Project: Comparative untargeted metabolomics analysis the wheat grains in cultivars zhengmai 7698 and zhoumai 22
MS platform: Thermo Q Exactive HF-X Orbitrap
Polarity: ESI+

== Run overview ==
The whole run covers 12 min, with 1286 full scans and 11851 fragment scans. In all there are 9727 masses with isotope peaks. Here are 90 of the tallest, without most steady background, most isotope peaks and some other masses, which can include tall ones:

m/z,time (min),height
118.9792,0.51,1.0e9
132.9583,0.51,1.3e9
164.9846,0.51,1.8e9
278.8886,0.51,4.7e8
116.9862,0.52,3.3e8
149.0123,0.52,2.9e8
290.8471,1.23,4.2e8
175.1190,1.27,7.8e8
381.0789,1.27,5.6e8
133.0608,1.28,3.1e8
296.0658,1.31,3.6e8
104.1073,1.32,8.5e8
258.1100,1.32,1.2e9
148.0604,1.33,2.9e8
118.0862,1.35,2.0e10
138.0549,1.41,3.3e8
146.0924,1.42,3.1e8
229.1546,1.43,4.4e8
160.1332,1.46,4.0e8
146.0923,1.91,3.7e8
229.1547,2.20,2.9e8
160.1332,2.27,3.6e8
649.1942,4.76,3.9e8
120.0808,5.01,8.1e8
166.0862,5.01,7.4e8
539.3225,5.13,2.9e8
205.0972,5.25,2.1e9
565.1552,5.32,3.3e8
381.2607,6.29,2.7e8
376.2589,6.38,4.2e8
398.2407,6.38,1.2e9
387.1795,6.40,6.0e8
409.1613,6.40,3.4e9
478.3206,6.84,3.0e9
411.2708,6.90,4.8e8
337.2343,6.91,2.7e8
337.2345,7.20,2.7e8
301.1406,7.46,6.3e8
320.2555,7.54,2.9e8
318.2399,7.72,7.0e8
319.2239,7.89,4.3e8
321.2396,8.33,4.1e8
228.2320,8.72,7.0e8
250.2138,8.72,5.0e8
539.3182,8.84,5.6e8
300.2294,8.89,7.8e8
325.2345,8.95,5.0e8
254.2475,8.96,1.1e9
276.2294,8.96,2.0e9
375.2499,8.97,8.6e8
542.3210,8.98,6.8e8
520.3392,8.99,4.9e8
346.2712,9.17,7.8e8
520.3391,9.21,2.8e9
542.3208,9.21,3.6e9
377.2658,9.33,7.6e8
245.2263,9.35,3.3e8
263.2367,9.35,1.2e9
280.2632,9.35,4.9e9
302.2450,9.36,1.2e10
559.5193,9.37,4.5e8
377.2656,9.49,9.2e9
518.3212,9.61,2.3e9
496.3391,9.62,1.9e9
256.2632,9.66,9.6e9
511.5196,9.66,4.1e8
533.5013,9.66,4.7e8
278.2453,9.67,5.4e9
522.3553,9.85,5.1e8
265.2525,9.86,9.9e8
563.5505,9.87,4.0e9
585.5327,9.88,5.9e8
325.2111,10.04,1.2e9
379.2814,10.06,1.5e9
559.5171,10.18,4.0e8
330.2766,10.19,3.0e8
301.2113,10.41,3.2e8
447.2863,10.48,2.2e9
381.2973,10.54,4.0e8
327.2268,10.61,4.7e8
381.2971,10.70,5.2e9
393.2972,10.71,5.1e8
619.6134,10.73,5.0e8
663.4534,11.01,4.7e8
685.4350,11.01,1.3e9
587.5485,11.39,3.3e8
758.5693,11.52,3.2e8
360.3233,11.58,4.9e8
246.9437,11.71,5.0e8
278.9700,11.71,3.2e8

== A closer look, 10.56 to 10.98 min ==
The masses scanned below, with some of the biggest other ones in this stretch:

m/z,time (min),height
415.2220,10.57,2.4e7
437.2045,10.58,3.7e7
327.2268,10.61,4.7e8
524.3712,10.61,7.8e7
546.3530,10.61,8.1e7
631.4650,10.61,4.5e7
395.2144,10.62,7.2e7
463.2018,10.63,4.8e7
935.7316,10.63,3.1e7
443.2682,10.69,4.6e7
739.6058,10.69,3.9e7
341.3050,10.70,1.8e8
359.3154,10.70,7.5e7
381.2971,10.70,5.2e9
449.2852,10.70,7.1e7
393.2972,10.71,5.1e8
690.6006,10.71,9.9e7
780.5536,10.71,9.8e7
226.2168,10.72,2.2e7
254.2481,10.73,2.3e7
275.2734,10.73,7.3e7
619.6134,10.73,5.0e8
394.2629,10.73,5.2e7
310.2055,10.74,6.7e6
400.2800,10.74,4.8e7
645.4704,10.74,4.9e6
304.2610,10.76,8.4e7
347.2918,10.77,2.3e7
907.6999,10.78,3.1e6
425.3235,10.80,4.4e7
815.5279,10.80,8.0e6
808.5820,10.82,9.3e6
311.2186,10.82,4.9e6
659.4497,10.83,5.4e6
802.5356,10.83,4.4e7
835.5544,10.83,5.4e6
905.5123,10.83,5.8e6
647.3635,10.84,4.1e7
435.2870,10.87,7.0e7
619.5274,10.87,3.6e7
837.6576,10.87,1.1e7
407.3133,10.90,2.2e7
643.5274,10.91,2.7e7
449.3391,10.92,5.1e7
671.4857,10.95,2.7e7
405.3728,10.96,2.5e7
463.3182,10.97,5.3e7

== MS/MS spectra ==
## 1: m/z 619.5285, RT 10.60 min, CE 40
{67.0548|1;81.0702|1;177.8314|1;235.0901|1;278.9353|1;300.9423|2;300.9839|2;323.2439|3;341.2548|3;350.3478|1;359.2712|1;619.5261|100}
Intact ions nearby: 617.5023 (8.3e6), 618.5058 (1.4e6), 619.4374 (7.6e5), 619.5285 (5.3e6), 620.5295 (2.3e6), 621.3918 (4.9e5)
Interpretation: Fragments with one fitting formula: 81.0702 C6H9+, 67.0548 C5H7+.

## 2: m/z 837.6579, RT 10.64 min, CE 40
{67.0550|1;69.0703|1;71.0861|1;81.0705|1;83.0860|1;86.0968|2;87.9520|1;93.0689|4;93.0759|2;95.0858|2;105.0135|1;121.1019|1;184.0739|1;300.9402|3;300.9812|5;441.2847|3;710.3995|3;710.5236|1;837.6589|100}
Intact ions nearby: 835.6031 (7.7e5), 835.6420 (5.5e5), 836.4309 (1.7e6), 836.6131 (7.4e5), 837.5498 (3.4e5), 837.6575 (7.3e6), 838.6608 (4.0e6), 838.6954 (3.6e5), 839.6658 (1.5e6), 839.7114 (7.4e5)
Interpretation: Fragments with one fitting formula: 121.1019 C9H13+, 95.0858 C7H11+, 86.0968 C5H12N+, 83.0860 C6H11+, 81.0705 C6H9+, 71.0861 C5H11+, 69.0703 C5H9+, 67.0550 C5H7+.

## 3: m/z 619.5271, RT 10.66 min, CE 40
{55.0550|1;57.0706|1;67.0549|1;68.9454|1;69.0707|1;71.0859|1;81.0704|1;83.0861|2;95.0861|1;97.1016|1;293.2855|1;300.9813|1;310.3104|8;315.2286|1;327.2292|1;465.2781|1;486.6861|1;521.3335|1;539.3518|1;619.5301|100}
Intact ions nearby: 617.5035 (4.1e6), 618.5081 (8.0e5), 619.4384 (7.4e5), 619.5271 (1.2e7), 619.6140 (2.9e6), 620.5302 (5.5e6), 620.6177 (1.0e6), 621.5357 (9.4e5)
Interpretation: Tentative formulas, best first: C34H71N2O7+ 0.23. Fragments with one fitting formula: 97.1016 C7H13+, 95.0861 C7H11+, 83.0861 C6H11+, 81.0704 C6H9+, 71.0859 C5H11+, 69.0707 C5H9+, 67.0549 C5H7+, 57.0706 C4H9+, 55.0550 C4H7+.

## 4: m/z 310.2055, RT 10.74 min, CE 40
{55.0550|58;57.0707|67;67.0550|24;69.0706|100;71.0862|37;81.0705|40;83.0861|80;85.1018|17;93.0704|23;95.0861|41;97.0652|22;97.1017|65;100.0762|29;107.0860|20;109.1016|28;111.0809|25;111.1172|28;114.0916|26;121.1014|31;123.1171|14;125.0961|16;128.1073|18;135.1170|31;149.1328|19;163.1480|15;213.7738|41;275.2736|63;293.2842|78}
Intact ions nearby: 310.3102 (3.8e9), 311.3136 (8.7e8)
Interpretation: Fragments with one fitting formula: 163.1480 C12H19+, 149.1328 C11H17+, 135.1170 C10H15+, 123.1171 C9H15+, 121.1014 C9H13+, 111.1172 C8H15+, 109.1016 C8H13+, 107.0860 C8H11+, 100.0762 C5H10NO+, 97.1017 C7H13+, 97.0652 C6H9O+, 95.0861 C7H11+, 93.0704 C7H9+, 85.1018 C6H13+, 83.0861 C6H11+, 81.0705 C6H9+, 71.0862 C5H11+, 69.0706 C5H9+, 67.0550 C5H7+, 57.0707 C4H9+, 55.0550 C4H7+. The spectrum may be mixed.

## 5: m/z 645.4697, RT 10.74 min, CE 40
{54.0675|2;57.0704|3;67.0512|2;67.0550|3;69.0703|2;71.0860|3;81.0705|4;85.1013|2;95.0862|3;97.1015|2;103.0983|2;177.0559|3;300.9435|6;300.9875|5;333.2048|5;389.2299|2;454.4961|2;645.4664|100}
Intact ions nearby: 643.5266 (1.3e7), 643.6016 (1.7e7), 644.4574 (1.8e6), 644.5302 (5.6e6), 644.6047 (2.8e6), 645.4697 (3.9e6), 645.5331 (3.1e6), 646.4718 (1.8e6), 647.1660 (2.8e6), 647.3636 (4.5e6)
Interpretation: Fragments with one fitting formula: 103.0983 C3H11N4+, 97.1015 C7H13+, 95.0862 C7H11+, 85.1013 C6H13+, 81.0705 C6H9+, 71.0860 C5H11+, 69.0703 C5H9+, 67.0550 C5H7+, 57.0704 C4H9+.

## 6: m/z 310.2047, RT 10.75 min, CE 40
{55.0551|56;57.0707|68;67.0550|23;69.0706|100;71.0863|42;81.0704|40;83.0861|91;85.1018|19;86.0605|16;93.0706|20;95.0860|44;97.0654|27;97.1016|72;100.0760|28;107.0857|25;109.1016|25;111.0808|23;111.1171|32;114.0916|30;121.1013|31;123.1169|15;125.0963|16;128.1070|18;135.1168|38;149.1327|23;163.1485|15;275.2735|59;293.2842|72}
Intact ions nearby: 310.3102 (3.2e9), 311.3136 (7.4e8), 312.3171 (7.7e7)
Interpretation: Tentative formulas, best first: C14H32NO4S+ 0.13. Fragments with one fitting formula: 163.1485 C12H19+, 149.1327 C11H17+, 135.1168 C10H15+, 123.1169 C9H15+, 121.1013 C9H13+, 111.1171 C8H15+, 109.1016 C8H13+, 107.0857 C8H11+, 100.0760 C5H10NO+, 97.1016 C7H13+, 97.0654 C6H9O+, 95.0860 C7H11+, 93.0706 C7H9+, 86.0605 C4H8NO+, 85.1018 C6H13+, 83.0861 C6H11+, 81.0704 C6H9+, 71.0863 C5H11+, 69.0706 C5H9+, 67.0550 C5H7+. The spectrum may be mixed.

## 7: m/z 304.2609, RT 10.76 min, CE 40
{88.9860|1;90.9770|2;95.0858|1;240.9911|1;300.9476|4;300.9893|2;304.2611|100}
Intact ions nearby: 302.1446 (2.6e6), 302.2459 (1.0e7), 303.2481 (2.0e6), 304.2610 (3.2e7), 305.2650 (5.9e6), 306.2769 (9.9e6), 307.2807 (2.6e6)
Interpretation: Best ion formula, uncertain: C18H35NNaO+. Possibly formed in the source.

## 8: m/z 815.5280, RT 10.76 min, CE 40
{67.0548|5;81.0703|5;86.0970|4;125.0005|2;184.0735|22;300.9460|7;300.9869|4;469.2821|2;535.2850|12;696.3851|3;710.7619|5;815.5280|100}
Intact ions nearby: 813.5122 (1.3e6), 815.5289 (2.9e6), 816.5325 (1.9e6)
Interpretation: Fragments with one fitting formula: 86.0970 C5H12N+, 81.0703 C6H9+, 67.0548 C5H7+.

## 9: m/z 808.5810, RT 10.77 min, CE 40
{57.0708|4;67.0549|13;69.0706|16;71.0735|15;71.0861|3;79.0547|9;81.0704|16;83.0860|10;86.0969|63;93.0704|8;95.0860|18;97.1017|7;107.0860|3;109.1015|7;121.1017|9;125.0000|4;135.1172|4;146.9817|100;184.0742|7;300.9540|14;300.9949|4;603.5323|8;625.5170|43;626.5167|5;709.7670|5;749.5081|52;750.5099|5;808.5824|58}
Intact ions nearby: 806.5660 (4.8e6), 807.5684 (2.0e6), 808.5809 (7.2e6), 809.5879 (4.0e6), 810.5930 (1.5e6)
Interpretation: Best ion formula, uncertain: C44H84NNaO8P+. Likely class: Glycerophospholipids.
Fragment ions:
- 57.0708 C4H9+
- 67.0549 C5H7+
- 69.0706 C5H9+
- 79.0547 C6H7+
- 81.0704 C6H9+
- 83.0860 C6H11+
- 86.0969 C5H12N+
- 93.0704 C7H9+
- 95.0860 C7H11+
- 97.1017 C7H13+
- 109.1015 C8H13+
- 121.1017 C9H13+
- 135.1172 C10H15+
- 146.9817 C2H5NaO4P+
- 603.5323 C37H72NaO4+
- 808.5824 C44H84NNaO8P+ precursor

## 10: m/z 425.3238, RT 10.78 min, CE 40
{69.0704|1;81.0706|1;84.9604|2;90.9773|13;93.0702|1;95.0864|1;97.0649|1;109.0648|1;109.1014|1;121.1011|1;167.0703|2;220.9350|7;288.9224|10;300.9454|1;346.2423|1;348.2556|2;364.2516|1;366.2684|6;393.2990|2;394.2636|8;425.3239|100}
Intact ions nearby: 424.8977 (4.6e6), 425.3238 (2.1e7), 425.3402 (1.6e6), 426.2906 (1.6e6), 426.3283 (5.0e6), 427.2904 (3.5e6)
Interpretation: Neutral losses: CH4O to 393.2990. Fragments with one fitting formula: 109.1014 C8H13+, 95.0864 C7H11+, 93.0702 C7H9+, 81.0706 C6H9+.

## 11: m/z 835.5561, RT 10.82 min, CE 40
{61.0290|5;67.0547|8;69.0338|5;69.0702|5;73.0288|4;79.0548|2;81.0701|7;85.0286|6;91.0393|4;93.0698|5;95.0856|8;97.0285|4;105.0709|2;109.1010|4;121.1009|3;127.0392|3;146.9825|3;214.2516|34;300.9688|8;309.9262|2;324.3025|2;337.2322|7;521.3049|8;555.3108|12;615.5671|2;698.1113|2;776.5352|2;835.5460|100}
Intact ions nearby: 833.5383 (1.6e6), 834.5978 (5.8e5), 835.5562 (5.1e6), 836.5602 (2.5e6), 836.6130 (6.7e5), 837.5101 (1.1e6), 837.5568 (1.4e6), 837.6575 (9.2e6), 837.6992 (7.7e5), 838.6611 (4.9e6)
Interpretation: Fragments with one fitting formula: 127.0392 C6H7O3+, 121.1009 C9H13+, 109.1010 C8H13+, 97.0285 C5H5O2+, 95.0856 C7H11+, 93.0698 C7H9+, 91.0393 C3H7O3+, 85.0286 C4H5O2+, 81.0701 C6H9+, 79.0548 C6H7+, 73.0288 C3H5O2+, 69.0702 C5H9+, 69.0338 C4H5O+, 67.0547 C5H7+, 61.0290 C2H5O2+.

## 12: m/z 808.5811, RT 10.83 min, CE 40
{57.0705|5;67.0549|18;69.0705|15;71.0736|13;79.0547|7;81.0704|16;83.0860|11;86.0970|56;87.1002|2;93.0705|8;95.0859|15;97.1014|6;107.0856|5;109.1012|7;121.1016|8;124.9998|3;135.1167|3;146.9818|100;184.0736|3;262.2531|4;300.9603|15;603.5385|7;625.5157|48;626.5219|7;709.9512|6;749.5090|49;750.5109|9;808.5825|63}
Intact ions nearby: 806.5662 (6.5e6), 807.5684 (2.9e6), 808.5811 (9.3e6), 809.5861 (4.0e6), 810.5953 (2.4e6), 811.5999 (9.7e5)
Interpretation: Best ion formula, uncertain: C44H84NNaO8P+. Likely class: Glycerophospholipids.
Fragment ions:
- 57.0705 C4H9+
- 67.0549 C5H7+
- 69.0705 C5H9+
- 79.0547 C6H7+
- 81.0704 C6H9+
- 83.0860 C6H11+
- 86.0970 C5H12N+
- 93.0705 C7H9+
- 95.0859 C7H11+
- 97.1014 C7H13+
- 107.0856 C8H11+
- 109.1012 C8H13+
- 121.1016 C9H13+
- 146.9818 C2H5NaO4P+
- 749.5090 C41H75NaO8P+ (C3H9N lost)
- 808.5825 C44H84NNaO8P+ precursor

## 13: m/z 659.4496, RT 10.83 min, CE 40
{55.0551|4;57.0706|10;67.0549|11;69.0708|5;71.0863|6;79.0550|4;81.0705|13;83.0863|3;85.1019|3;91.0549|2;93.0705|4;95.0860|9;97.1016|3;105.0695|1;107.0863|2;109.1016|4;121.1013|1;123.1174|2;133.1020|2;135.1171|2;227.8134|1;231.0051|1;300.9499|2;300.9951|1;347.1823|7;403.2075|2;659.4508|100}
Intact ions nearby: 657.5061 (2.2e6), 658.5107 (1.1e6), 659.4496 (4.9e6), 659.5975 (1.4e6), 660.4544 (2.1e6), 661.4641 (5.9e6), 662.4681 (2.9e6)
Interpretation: Best ion formula, uncertain: C37H64NaO8+.
Fragment ions:
- 55.0551 C4H7+
- 57.0706 C4H9+
- 67.0549 C5H7+
- 69.0708 C5H9+
- 71.0863 C5H11+
- 79.0550 C6H7+
- 81.0705 C6H9+
- 83.0863 C6H11+
- 85.1019 C6H13+
- 91.0549 C7H7+
- 93.0705 C7H9+
- 95.0860 C7H11+
- 97.1016 C7H13+
- 105.0695 C8H9+
- 107.0863 C8H11+
- 109.1016 C8H13+
- 121.1013 C9H13+
- 123.1174 C9H15+
- 133.1020 C10H13+
- 135.1171 C10H15+
- 659.4508 C37H64NaO8+ precursor

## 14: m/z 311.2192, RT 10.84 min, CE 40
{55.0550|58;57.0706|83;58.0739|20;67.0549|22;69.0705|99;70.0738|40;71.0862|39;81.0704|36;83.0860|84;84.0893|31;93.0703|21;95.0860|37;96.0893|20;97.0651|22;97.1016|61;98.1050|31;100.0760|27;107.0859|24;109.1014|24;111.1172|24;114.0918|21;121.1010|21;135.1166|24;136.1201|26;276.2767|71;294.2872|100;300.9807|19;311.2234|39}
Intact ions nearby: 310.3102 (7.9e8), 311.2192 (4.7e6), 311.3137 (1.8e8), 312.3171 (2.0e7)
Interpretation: Best ion formula, uncertain: C16H32NaO4+. The spectrum may be mixed.
Fragment ions:
- 55.0550 C4H7+
- 57.0706 C4H9+
- 67.0549 C5H7+
- 69.0705 C5H9+
- 71.0862 C5H11+
- 81.0704 C6H9+
- 83.0860 C6H11+
- 93.0703 C7H9+
- 95.0860 C7H11+
- 97.0651 C6H9O+
- 97.1016 C7H13+
- 107.0859 C8H11+
- 109.1014 C8H13+
- 111.1172 C8H15+
- 121.1010 C9H13+
- 135.1166 C10H15+
- 311.2234 C16H32NaO4+ precursor

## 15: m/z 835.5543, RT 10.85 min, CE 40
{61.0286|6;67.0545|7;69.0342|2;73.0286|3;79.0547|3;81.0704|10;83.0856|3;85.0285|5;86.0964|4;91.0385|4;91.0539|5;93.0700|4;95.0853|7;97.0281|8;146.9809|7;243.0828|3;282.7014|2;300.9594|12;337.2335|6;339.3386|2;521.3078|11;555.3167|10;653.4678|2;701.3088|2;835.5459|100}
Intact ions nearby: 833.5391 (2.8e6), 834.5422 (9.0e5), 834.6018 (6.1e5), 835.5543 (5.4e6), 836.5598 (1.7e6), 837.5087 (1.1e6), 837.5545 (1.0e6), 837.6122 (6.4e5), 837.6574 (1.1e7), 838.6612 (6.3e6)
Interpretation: Fragments with one fitting formula: 95.0853 C7H11+, 93.0700 C7H9+, 91.0539 C7H7+, 86.0964 C5H12N+, 85.0285 C4H5O2+, 83.0856 C6H11+, 81.0704 C6H9+, 79.0547 C6H7+, 73.0286 C3H5O2+, 69.0342 C4H5O+, 67.0545 C5H7+, 61.0286 C2H5O2+. Possible markers: 91.0539 (benzyl or tropylium), 86.0964 (leucine or isoleucine immonium).

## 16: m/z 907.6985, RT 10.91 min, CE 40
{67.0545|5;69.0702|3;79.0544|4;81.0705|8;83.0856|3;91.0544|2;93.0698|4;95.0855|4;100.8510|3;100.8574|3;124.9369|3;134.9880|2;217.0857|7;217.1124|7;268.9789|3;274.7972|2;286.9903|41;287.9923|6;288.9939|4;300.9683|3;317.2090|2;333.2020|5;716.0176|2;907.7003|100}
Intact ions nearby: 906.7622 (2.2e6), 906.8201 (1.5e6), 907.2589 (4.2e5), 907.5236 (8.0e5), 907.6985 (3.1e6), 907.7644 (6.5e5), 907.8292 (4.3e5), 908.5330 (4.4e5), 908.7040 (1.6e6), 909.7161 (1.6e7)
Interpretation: Fragments with one fitting formula: 95.0855 C7H11+, 93.0698 C7H9+, 83.0856 C6H11+, 81.0705 C6H9+, 79.0544 C6H7+, 69.0702 C5H9+, 67.0545 C5H7+.

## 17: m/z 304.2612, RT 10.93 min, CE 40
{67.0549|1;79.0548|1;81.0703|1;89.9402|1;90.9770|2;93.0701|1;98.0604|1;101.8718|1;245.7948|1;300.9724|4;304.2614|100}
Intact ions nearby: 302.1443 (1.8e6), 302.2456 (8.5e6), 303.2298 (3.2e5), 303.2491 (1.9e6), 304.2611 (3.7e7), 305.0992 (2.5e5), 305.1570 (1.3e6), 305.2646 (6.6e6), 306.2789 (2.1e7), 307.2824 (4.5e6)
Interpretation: Best ion formula, uncertain: C18H35NNaO+. Possibly formed in the source.

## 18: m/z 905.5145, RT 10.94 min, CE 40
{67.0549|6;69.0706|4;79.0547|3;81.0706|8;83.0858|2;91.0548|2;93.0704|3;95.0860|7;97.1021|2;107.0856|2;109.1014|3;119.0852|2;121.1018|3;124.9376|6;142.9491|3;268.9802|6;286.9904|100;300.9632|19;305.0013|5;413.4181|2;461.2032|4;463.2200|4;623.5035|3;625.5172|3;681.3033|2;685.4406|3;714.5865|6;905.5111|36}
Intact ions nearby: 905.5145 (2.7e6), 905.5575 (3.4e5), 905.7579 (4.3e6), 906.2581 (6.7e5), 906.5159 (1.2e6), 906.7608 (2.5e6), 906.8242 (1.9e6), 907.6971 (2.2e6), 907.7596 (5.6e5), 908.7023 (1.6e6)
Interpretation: Fragments with one fitting formula: 95.0860 C7H11+, 81.0706 C6H9+, 67.0549 C5H7+. The spectrum may be mixed.

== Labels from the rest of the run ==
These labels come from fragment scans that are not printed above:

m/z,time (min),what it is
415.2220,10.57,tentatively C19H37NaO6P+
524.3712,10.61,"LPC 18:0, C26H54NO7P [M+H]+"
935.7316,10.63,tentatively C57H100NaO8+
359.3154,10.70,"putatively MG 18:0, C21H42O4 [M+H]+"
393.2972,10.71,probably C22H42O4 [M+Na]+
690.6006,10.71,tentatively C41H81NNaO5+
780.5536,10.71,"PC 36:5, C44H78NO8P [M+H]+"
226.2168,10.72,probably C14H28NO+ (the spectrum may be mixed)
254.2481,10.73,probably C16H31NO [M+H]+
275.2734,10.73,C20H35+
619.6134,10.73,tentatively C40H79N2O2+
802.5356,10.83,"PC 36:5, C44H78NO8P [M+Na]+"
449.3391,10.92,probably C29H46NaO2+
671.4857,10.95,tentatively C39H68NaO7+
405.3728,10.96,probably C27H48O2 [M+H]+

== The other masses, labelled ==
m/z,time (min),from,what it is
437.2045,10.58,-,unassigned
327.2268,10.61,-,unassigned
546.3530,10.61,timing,probably [M+Na]+ of the molecule that gives 524.3712 (LPC 18:0)
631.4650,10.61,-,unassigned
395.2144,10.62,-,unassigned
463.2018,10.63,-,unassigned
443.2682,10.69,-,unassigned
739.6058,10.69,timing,probably [2M+Na]+ of the molecule that gives 359.3154 (putatively MG 18:0)
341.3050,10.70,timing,probably [M+H-H2O]+ of the molecule that gives 359.3154 (putatively MG 18:0)
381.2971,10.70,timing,probably [M+Na]+ of the molecule that gives 359.3154 (putatively MG 18:0)
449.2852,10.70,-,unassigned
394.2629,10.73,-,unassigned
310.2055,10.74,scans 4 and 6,unassigned
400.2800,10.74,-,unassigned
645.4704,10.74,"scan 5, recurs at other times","unassigned (perhaps background, or a peak's tail)"
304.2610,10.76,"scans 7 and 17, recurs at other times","tentatively C18H35NNaO+ (perhaps background, or a peak's tail)"
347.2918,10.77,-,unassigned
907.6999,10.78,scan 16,unassigned
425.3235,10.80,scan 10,unassigned
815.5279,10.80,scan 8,unassigned
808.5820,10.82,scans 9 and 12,tentatively C44H84NNaO8P+
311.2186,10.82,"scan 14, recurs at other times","tentatively C16H32NaO4+ (the spectrum may be mixed) (perhaps background, or a peak's tail)"
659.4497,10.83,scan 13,tentatively C37H64NaO8+
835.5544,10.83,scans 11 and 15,unassigned
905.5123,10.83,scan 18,unassigned
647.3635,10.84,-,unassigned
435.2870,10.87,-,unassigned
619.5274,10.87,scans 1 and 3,unassigned
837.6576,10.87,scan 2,unassigned
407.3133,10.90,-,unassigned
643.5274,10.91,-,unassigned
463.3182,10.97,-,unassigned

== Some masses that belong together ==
- At 10.61 min, 2 masses probably come from one molecule, LPC 18:0 (C26H54NO7P): 524.3712 [M+H]+ and 546.3530 [M+Na]+.
- At 10.70 min, 4 masses probably come from one molecule, putatively MG 18:0 (C21H42O4): 359.3154 [M+H]+, 381.2971 [M+Na]+, 341.3050 [M+H-H2O]+ and 739.6058 [2M+Na]+.